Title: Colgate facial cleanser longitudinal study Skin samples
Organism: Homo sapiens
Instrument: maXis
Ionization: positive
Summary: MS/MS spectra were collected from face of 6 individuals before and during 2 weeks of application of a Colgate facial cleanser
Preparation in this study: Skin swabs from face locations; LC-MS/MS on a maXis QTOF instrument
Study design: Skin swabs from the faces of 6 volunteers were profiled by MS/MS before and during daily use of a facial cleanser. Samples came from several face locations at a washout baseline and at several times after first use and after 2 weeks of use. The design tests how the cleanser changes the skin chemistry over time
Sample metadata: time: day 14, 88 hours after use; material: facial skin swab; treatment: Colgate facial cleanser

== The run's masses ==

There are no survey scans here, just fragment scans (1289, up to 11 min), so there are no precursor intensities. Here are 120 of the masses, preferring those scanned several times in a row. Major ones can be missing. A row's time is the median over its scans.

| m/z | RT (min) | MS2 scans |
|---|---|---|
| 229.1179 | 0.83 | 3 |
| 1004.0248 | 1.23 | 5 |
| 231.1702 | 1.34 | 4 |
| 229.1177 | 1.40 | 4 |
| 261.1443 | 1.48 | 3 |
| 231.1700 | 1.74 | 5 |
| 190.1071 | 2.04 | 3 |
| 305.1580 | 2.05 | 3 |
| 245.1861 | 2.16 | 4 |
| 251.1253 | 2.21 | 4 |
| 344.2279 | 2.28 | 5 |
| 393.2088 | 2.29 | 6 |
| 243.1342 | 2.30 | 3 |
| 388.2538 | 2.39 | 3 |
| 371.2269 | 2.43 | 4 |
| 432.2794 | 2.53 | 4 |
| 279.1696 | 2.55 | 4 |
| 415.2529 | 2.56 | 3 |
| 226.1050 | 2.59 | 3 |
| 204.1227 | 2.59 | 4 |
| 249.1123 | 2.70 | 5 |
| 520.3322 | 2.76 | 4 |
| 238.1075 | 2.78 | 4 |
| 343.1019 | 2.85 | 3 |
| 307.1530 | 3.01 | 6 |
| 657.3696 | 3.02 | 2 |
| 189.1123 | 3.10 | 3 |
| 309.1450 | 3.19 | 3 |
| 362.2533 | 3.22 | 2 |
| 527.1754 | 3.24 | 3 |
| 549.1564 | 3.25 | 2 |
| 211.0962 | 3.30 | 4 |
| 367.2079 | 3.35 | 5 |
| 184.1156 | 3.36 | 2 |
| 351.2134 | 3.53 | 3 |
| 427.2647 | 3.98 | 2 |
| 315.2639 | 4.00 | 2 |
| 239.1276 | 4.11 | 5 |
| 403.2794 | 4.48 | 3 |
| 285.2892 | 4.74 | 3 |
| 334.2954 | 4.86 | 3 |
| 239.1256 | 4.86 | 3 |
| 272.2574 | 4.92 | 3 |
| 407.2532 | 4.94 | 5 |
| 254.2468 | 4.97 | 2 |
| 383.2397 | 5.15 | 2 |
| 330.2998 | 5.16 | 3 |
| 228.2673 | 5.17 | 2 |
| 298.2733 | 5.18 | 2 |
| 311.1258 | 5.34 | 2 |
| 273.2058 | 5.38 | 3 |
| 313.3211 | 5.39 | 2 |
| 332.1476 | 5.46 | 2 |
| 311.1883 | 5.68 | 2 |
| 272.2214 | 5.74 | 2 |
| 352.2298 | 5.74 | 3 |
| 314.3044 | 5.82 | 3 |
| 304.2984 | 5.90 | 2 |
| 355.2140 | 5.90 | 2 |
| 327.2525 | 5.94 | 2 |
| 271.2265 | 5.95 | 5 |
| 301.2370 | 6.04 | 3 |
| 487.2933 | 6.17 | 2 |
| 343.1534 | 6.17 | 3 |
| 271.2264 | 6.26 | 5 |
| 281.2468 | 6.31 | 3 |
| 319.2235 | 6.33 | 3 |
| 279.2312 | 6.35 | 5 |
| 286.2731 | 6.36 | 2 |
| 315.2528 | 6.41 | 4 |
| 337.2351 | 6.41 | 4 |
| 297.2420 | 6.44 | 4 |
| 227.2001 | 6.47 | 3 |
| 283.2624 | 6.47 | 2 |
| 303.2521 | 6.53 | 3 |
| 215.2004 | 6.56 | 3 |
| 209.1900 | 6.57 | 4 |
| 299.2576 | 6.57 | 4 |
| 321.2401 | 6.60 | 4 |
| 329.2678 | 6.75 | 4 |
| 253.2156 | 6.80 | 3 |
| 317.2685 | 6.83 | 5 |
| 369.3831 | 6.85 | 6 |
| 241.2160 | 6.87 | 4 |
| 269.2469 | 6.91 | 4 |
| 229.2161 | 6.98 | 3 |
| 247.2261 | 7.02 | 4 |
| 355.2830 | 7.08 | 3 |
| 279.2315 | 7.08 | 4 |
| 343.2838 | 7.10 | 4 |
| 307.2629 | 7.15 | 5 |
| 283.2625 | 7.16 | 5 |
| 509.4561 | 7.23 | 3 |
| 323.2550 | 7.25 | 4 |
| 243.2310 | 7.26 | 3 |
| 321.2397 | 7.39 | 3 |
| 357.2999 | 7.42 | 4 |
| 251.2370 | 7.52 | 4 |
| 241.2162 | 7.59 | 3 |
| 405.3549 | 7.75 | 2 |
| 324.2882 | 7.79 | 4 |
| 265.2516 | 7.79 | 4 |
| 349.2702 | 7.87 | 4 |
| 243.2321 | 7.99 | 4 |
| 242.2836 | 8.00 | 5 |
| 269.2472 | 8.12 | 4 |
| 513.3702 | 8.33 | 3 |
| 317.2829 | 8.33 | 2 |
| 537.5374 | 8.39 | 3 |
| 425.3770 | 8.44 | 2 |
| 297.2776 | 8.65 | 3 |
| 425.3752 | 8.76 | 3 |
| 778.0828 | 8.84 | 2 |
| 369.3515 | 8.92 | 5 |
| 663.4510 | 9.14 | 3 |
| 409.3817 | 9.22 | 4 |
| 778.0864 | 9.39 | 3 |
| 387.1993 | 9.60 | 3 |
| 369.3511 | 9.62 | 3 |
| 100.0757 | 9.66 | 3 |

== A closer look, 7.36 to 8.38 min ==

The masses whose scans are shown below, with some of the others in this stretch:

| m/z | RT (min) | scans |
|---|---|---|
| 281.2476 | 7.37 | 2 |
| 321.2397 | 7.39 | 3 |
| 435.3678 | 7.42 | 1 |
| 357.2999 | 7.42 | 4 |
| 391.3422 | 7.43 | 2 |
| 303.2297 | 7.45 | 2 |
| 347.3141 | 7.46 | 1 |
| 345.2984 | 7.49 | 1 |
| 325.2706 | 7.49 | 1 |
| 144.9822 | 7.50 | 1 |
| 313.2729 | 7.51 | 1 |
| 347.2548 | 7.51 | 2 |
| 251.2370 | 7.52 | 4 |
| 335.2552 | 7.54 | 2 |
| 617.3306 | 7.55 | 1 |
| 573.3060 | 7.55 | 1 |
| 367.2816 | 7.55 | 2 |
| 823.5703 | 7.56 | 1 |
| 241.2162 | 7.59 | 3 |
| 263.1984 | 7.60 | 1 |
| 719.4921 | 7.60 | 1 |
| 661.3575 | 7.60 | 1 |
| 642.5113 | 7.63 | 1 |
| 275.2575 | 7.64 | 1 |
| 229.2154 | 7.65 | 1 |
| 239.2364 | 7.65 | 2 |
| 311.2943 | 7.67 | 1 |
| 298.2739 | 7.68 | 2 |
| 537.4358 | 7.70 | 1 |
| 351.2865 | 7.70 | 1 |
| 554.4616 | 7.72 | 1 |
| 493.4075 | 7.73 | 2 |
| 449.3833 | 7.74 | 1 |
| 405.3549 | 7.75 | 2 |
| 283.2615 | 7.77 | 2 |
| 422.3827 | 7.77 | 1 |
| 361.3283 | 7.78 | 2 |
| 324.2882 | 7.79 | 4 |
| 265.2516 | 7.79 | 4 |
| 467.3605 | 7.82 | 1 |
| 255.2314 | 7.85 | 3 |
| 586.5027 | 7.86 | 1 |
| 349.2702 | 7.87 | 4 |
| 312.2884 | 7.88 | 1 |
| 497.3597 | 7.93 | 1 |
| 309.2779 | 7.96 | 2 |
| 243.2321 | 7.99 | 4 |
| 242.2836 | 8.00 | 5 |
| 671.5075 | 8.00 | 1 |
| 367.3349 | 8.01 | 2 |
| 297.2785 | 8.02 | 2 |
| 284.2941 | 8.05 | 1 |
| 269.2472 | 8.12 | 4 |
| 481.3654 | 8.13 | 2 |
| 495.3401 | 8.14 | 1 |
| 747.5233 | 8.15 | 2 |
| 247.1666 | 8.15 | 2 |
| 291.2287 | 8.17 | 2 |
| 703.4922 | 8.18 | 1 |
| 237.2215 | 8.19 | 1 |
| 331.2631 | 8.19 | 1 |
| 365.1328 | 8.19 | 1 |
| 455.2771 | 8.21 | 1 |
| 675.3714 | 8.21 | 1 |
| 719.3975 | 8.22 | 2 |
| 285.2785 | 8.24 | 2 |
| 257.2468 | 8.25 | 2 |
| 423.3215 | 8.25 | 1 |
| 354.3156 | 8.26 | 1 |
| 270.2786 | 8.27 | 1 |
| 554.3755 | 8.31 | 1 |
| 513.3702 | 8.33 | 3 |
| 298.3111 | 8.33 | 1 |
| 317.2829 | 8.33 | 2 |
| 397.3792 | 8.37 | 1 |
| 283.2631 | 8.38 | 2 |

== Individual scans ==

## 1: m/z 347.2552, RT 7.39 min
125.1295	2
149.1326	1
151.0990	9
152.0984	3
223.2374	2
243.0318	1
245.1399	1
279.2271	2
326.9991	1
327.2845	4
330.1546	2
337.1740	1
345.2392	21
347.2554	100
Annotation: Composition C20H36NaO3+; not identified further. This ion alone may not settle the call.

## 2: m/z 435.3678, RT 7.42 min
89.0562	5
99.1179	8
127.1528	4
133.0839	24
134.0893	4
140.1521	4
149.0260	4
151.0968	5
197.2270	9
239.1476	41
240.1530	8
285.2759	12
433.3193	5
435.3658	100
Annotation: C24H51O6+; most likely C24H50O6 as [M+H]+. No structure assigned.

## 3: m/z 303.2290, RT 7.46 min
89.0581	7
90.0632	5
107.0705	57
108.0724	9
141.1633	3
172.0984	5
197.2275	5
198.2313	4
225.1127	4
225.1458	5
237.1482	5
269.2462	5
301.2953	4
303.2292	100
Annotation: Composition C18H32NaO2+; not identified further. This ion alone may not settle the call.

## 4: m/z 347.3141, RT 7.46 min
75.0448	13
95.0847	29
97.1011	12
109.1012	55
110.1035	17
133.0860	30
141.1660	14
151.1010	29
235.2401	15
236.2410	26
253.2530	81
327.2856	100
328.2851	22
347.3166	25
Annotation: Best ion formula, uncertain: C20H43O4+. This scan alone may not settle the call.

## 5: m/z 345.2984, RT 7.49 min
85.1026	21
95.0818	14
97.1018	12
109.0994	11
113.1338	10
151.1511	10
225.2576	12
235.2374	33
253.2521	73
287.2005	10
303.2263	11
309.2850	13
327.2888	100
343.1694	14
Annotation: Tentatively the lipid MG 17:0 (C20H40O4, [M+H]+).
Assigned peaks: m/z 97.1018 C7H13+; m/z 225.2576 C16H33+ loss of C4H8O4; m/z 253.2521 C17H33O+ loss of C3H8O3; m/z 327.2888 C20H39O3+ loss of H2O

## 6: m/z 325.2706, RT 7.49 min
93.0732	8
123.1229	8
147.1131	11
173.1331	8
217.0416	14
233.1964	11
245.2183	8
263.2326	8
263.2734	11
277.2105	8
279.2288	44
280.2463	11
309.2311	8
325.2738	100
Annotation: Composition C20H37O3+; not identified further. This scan alone may not settle the call.

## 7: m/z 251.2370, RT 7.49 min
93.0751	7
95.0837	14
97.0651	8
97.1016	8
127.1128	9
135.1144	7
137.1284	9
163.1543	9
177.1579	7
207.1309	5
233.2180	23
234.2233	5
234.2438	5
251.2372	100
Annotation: Composition C17H31O+; not identified further. This scan alone may not settle the call.

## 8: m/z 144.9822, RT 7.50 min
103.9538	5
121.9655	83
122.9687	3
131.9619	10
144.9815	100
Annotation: Reads as inorganic or metal-containing ion.

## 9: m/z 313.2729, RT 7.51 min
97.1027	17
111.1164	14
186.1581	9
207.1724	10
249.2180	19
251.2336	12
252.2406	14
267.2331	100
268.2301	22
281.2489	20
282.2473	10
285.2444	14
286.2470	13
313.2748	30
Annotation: Best ion formula, uncertain: C19H37O3+.
Assigned peaks: m/z 111.1164 C8H15+; m/z 267.2331 C17H31O2+ loss of C2H6O; m/z 281.2489 C18H33O2+ loss of CH4O; m/z 313.2748 C19H37O3+ precursor

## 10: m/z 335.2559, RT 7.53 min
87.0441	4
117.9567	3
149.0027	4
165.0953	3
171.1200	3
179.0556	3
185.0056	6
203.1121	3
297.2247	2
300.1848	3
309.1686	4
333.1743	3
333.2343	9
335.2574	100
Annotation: Best ion formula, uncertain: C21H35O3+. This scan alone may not settle the call.

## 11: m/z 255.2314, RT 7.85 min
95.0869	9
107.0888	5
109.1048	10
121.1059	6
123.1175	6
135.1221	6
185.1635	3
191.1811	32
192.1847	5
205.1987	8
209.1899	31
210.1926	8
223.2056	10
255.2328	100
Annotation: Composition C16H31O2+; not identified further. This scan alone may not settle the call.

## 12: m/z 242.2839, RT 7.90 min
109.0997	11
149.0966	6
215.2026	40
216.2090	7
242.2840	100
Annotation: Best ion formula, uncertain: C16H36N+.

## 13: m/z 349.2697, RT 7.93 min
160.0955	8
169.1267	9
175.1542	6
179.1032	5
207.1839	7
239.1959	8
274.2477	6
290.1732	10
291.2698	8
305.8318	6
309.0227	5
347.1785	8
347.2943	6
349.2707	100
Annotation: Composition C20H38NaO3+; not identified further. This ion alone may not settle the call.

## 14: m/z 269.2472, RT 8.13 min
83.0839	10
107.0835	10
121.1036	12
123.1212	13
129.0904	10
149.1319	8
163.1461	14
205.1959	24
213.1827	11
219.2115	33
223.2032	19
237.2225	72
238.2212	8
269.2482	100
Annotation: C17H33O2+; most likely C17H32O2 as [M+H]+. No structure assigned. This scan alone may not settle the call.
Assigned peaks: m/z 129.0904 C7H13O2+ loss of C10H20; m/z 205.1959 C15H25+; m/z 219.2115 C16H27+; m/z 237.2225 C16H29O+ loss of CH4O; m/z 269.2482 C17H33O2+ precursor

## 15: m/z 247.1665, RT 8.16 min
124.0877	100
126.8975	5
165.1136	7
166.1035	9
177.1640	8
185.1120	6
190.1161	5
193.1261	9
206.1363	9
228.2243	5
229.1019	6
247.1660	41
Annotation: Best ion formula, uncertain: C12H19N6+. This scan alone may not settle the call.
Assigned peaks: m/z 124.0877 C6H10N3+ loss of C6H9N3; m/z 165.1136 C8H13N4+ loss of C4H6N2; m/z 247.1660 C12H19N6+ precursor

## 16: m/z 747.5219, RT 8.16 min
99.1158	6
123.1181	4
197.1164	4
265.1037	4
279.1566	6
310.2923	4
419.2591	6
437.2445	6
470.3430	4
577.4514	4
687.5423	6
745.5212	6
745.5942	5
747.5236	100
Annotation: Best ion formula, uncertain: C38H76NaO12+. This scan alone may not settle the call.

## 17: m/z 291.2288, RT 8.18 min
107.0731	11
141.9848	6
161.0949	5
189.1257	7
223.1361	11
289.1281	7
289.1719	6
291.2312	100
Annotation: Appears at about the same time as scan 14, and together they fit one molecule, C17H32O2, as [M+H]+ there and [M+Na]+ here. So this ion is probably C17H32NaO2+.

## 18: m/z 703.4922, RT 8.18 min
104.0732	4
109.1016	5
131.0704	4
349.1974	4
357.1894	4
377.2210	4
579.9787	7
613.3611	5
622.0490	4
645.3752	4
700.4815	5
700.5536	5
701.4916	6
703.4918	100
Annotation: Best ion formula, uncertain: C36H72NaO11+. This ion alone may not settle the call.

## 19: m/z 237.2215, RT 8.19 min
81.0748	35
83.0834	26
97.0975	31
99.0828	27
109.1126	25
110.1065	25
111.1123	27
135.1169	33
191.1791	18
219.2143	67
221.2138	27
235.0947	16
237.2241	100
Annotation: Neutral losses: C2H6O to 191.1791. By mass alone: 135.1169 C10H15+.

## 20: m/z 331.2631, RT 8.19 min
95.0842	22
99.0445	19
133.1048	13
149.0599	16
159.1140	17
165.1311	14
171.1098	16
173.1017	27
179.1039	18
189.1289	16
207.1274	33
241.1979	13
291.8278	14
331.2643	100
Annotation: Best ion formula, uncertain: C22H35O2+.

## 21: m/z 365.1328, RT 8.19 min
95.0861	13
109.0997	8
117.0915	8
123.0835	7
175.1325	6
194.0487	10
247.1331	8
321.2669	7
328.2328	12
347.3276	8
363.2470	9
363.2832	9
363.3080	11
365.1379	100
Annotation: Best ion formula, uncertain: C20H22NaO5+. This scan alone may not settle the call.

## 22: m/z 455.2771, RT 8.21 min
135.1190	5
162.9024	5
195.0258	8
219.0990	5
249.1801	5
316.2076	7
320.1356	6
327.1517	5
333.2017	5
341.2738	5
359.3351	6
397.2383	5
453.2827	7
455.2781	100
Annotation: Best ion formula, uncertain: C26H40NaO5+. This ion alone may not settle the call.

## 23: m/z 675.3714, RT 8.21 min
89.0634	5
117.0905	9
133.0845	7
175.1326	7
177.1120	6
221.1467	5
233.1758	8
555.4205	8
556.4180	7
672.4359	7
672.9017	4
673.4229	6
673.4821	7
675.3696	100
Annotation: Best ion formula, uncertain: C35H56NaO11+.

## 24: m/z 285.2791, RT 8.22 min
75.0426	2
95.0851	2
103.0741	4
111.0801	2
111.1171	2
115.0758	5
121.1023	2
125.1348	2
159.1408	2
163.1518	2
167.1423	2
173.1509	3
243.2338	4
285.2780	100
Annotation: Best ion formula, uncertain: C18H37O2+.

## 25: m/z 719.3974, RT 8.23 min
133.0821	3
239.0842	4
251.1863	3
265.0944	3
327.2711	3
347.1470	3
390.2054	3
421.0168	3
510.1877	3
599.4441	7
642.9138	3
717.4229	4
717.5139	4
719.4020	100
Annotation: No annotation.

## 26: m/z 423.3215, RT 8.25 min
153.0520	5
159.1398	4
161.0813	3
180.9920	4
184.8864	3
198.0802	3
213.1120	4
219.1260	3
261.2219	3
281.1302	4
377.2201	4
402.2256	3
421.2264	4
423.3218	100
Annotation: Best ion formula, uncertain: C29H43O2+. This scan alone may not settle the call.

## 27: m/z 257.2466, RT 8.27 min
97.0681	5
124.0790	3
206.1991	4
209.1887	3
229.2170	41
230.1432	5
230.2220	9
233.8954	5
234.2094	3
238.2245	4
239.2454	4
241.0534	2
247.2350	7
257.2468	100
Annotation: C16H33O2+; most likely C16H32O2 as [M+H]+. No structure assigned. Likely class: Fatty Acyls.
Assigned peaks: m/z 209.1887 C14H25O+; m/z 229.2170 C14H29O2+ loss of C2H4; m/z 257.2468 C16H33O2+ precursor

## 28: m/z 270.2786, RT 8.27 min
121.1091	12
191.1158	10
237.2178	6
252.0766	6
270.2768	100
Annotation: Best ion formula, uncertain: C17H36NO+.

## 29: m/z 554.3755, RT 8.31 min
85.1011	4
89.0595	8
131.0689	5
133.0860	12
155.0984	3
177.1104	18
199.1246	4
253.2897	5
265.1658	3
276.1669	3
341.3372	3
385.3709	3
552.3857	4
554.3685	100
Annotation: By mass alone: 89.0595 C4H9O2+, 85.1011 C6H13+. Commonly read as 89.0595 (polyethylene glycol unit), though other structures fit.

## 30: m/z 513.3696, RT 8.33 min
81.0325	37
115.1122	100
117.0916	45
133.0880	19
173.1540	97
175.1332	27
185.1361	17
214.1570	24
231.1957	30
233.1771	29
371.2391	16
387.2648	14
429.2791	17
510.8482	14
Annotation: By mass alone: 117.0916 C6H13O2+.

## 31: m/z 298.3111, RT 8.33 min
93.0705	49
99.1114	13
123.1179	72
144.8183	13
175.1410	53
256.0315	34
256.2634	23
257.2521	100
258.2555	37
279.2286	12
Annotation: Neutral losses: C3H6 to 256.2634. By mass alone: 93.0705 C7H9+.

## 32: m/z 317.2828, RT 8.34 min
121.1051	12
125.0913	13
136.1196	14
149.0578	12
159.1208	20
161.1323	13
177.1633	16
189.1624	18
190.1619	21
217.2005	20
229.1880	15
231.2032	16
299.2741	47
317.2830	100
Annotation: C22H37O+; most likely C22H36O as [M+H]+. No structure assigned.

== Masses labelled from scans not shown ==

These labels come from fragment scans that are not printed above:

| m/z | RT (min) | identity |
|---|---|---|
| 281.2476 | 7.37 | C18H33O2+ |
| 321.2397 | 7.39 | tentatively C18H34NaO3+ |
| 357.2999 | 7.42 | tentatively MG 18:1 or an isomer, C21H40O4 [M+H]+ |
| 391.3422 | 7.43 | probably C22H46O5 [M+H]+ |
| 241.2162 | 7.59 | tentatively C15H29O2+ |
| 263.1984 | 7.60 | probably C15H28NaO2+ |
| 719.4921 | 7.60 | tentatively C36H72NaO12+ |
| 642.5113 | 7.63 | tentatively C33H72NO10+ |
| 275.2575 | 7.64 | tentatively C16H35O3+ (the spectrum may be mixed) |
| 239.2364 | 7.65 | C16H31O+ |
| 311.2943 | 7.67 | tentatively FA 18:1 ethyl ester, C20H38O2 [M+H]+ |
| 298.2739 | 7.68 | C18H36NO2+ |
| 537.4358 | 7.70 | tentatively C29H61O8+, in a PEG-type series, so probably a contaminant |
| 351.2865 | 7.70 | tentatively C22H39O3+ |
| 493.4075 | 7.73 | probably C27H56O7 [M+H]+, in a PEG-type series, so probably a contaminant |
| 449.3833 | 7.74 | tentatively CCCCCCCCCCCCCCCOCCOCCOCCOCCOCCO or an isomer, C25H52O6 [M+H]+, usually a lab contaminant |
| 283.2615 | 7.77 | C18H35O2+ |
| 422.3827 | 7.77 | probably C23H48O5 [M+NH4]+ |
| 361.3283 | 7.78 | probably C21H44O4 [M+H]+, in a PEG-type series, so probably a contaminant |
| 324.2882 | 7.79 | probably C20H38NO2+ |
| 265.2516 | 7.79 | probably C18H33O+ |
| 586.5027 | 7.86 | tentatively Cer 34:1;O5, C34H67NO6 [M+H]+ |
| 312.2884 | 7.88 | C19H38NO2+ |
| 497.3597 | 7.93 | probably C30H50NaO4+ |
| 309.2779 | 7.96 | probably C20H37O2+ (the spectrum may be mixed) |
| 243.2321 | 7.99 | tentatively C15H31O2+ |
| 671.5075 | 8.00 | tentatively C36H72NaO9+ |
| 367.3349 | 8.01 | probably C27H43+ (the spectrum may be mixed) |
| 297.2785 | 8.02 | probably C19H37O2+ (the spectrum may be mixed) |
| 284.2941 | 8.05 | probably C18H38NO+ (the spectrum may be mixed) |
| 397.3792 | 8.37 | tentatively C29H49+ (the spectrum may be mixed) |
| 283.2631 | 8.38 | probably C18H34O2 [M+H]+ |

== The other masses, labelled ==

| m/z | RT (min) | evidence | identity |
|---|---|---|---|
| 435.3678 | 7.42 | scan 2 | probably C24H50O6 [M+H]+ |
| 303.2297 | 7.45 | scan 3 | probably C18H32NaO2+ |
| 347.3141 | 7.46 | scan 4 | tentatively C20H43O4+ |
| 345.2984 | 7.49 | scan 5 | tentatively MG 17:0, C20H40O4 [M+H]+ |
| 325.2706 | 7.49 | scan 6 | probably C20H37O3+ |
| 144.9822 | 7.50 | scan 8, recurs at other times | probably an inorganic or metal-containing ion (perhaps background, or a peak's tail) |
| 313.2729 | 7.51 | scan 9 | tentatively C19H37O3+ |
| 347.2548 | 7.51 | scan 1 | probably C20H36NaO3+ |
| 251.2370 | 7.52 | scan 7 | probably C17H31O+ |
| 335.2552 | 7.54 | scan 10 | tentatively C21H35O3+ |
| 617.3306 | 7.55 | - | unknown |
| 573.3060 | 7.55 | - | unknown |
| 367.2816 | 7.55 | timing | probably [M+Na]+ of the molecule that gives 345.2984 (tentatively MG 17:0) |
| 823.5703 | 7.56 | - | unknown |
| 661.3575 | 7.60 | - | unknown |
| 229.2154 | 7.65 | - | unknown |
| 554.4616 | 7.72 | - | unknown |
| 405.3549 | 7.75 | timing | probably [M+H]+ of the molecule that gives 422.3827 (C23H48O5) |
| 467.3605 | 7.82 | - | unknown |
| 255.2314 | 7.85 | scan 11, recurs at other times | probably C16H31O2+ (perhaps background, or a peak's tail) |
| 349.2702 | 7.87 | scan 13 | probably C20H38NaO3+ |
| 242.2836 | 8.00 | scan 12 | tentatively C16H36N+ |
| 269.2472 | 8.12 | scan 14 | probably C17H32O2 [M+H]+ |
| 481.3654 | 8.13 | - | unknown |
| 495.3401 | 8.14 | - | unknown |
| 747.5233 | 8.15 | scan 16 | tentatively C38H76NaO12+ |
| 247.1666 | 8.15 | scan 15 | tentatively C12H19N6+ |
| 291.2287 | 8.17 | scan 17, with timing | probably [M+Na]+ of the molecule that gives 269.2472 (C17H32O2) |
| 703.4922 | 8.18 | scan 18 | tentatively C36H72NaO11+ |
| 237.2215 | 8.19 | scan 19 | unknown |
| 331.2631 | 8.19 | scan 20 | tentatively C22H35O2+ |
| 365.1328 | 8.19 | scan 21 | tentatively C20H22NaO5+ |
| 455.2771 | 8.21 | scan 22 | tentatively C26H40NaO5+ |
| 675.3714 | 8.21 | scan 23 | tentatively C35H56NaO11+ |
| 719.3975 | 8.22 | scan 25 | unknown |
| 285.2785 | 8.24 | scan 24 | tentatively C18H37O2+ |
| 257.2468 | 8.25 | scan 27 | probably C16H32O2 [M+H]+ |
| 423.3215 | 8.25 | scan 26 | tentatively C29H43O2+ |
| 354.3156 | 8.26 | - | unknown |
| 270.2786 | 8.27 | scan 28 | tentatively C17H36NO+ |
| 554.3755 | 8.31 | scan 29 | unknown |
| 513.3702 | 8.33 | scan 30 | unknown |
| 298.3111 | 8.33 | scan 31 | unknown |
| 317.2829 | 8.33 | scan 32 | probably C22H36O [M+H]+ |

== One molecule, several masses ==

- At 7.49 min, 2 masses probably come from one molecule, tentatively MG 17:0 (C20H40O4): 345.2984 [M+H]+ and 367.2816 [M+Na]+.
- At 7.77 min, 2 masses probably come from one molecule, C23H48O5: 422.3827 [M+NH4]+ and 405.3549 [M+H]+.
- At 8.12 min, 2 masses probably come from one molecule, C17H32O2: 269.2472 [M+H]+ and 291.2287 [M+Na]+.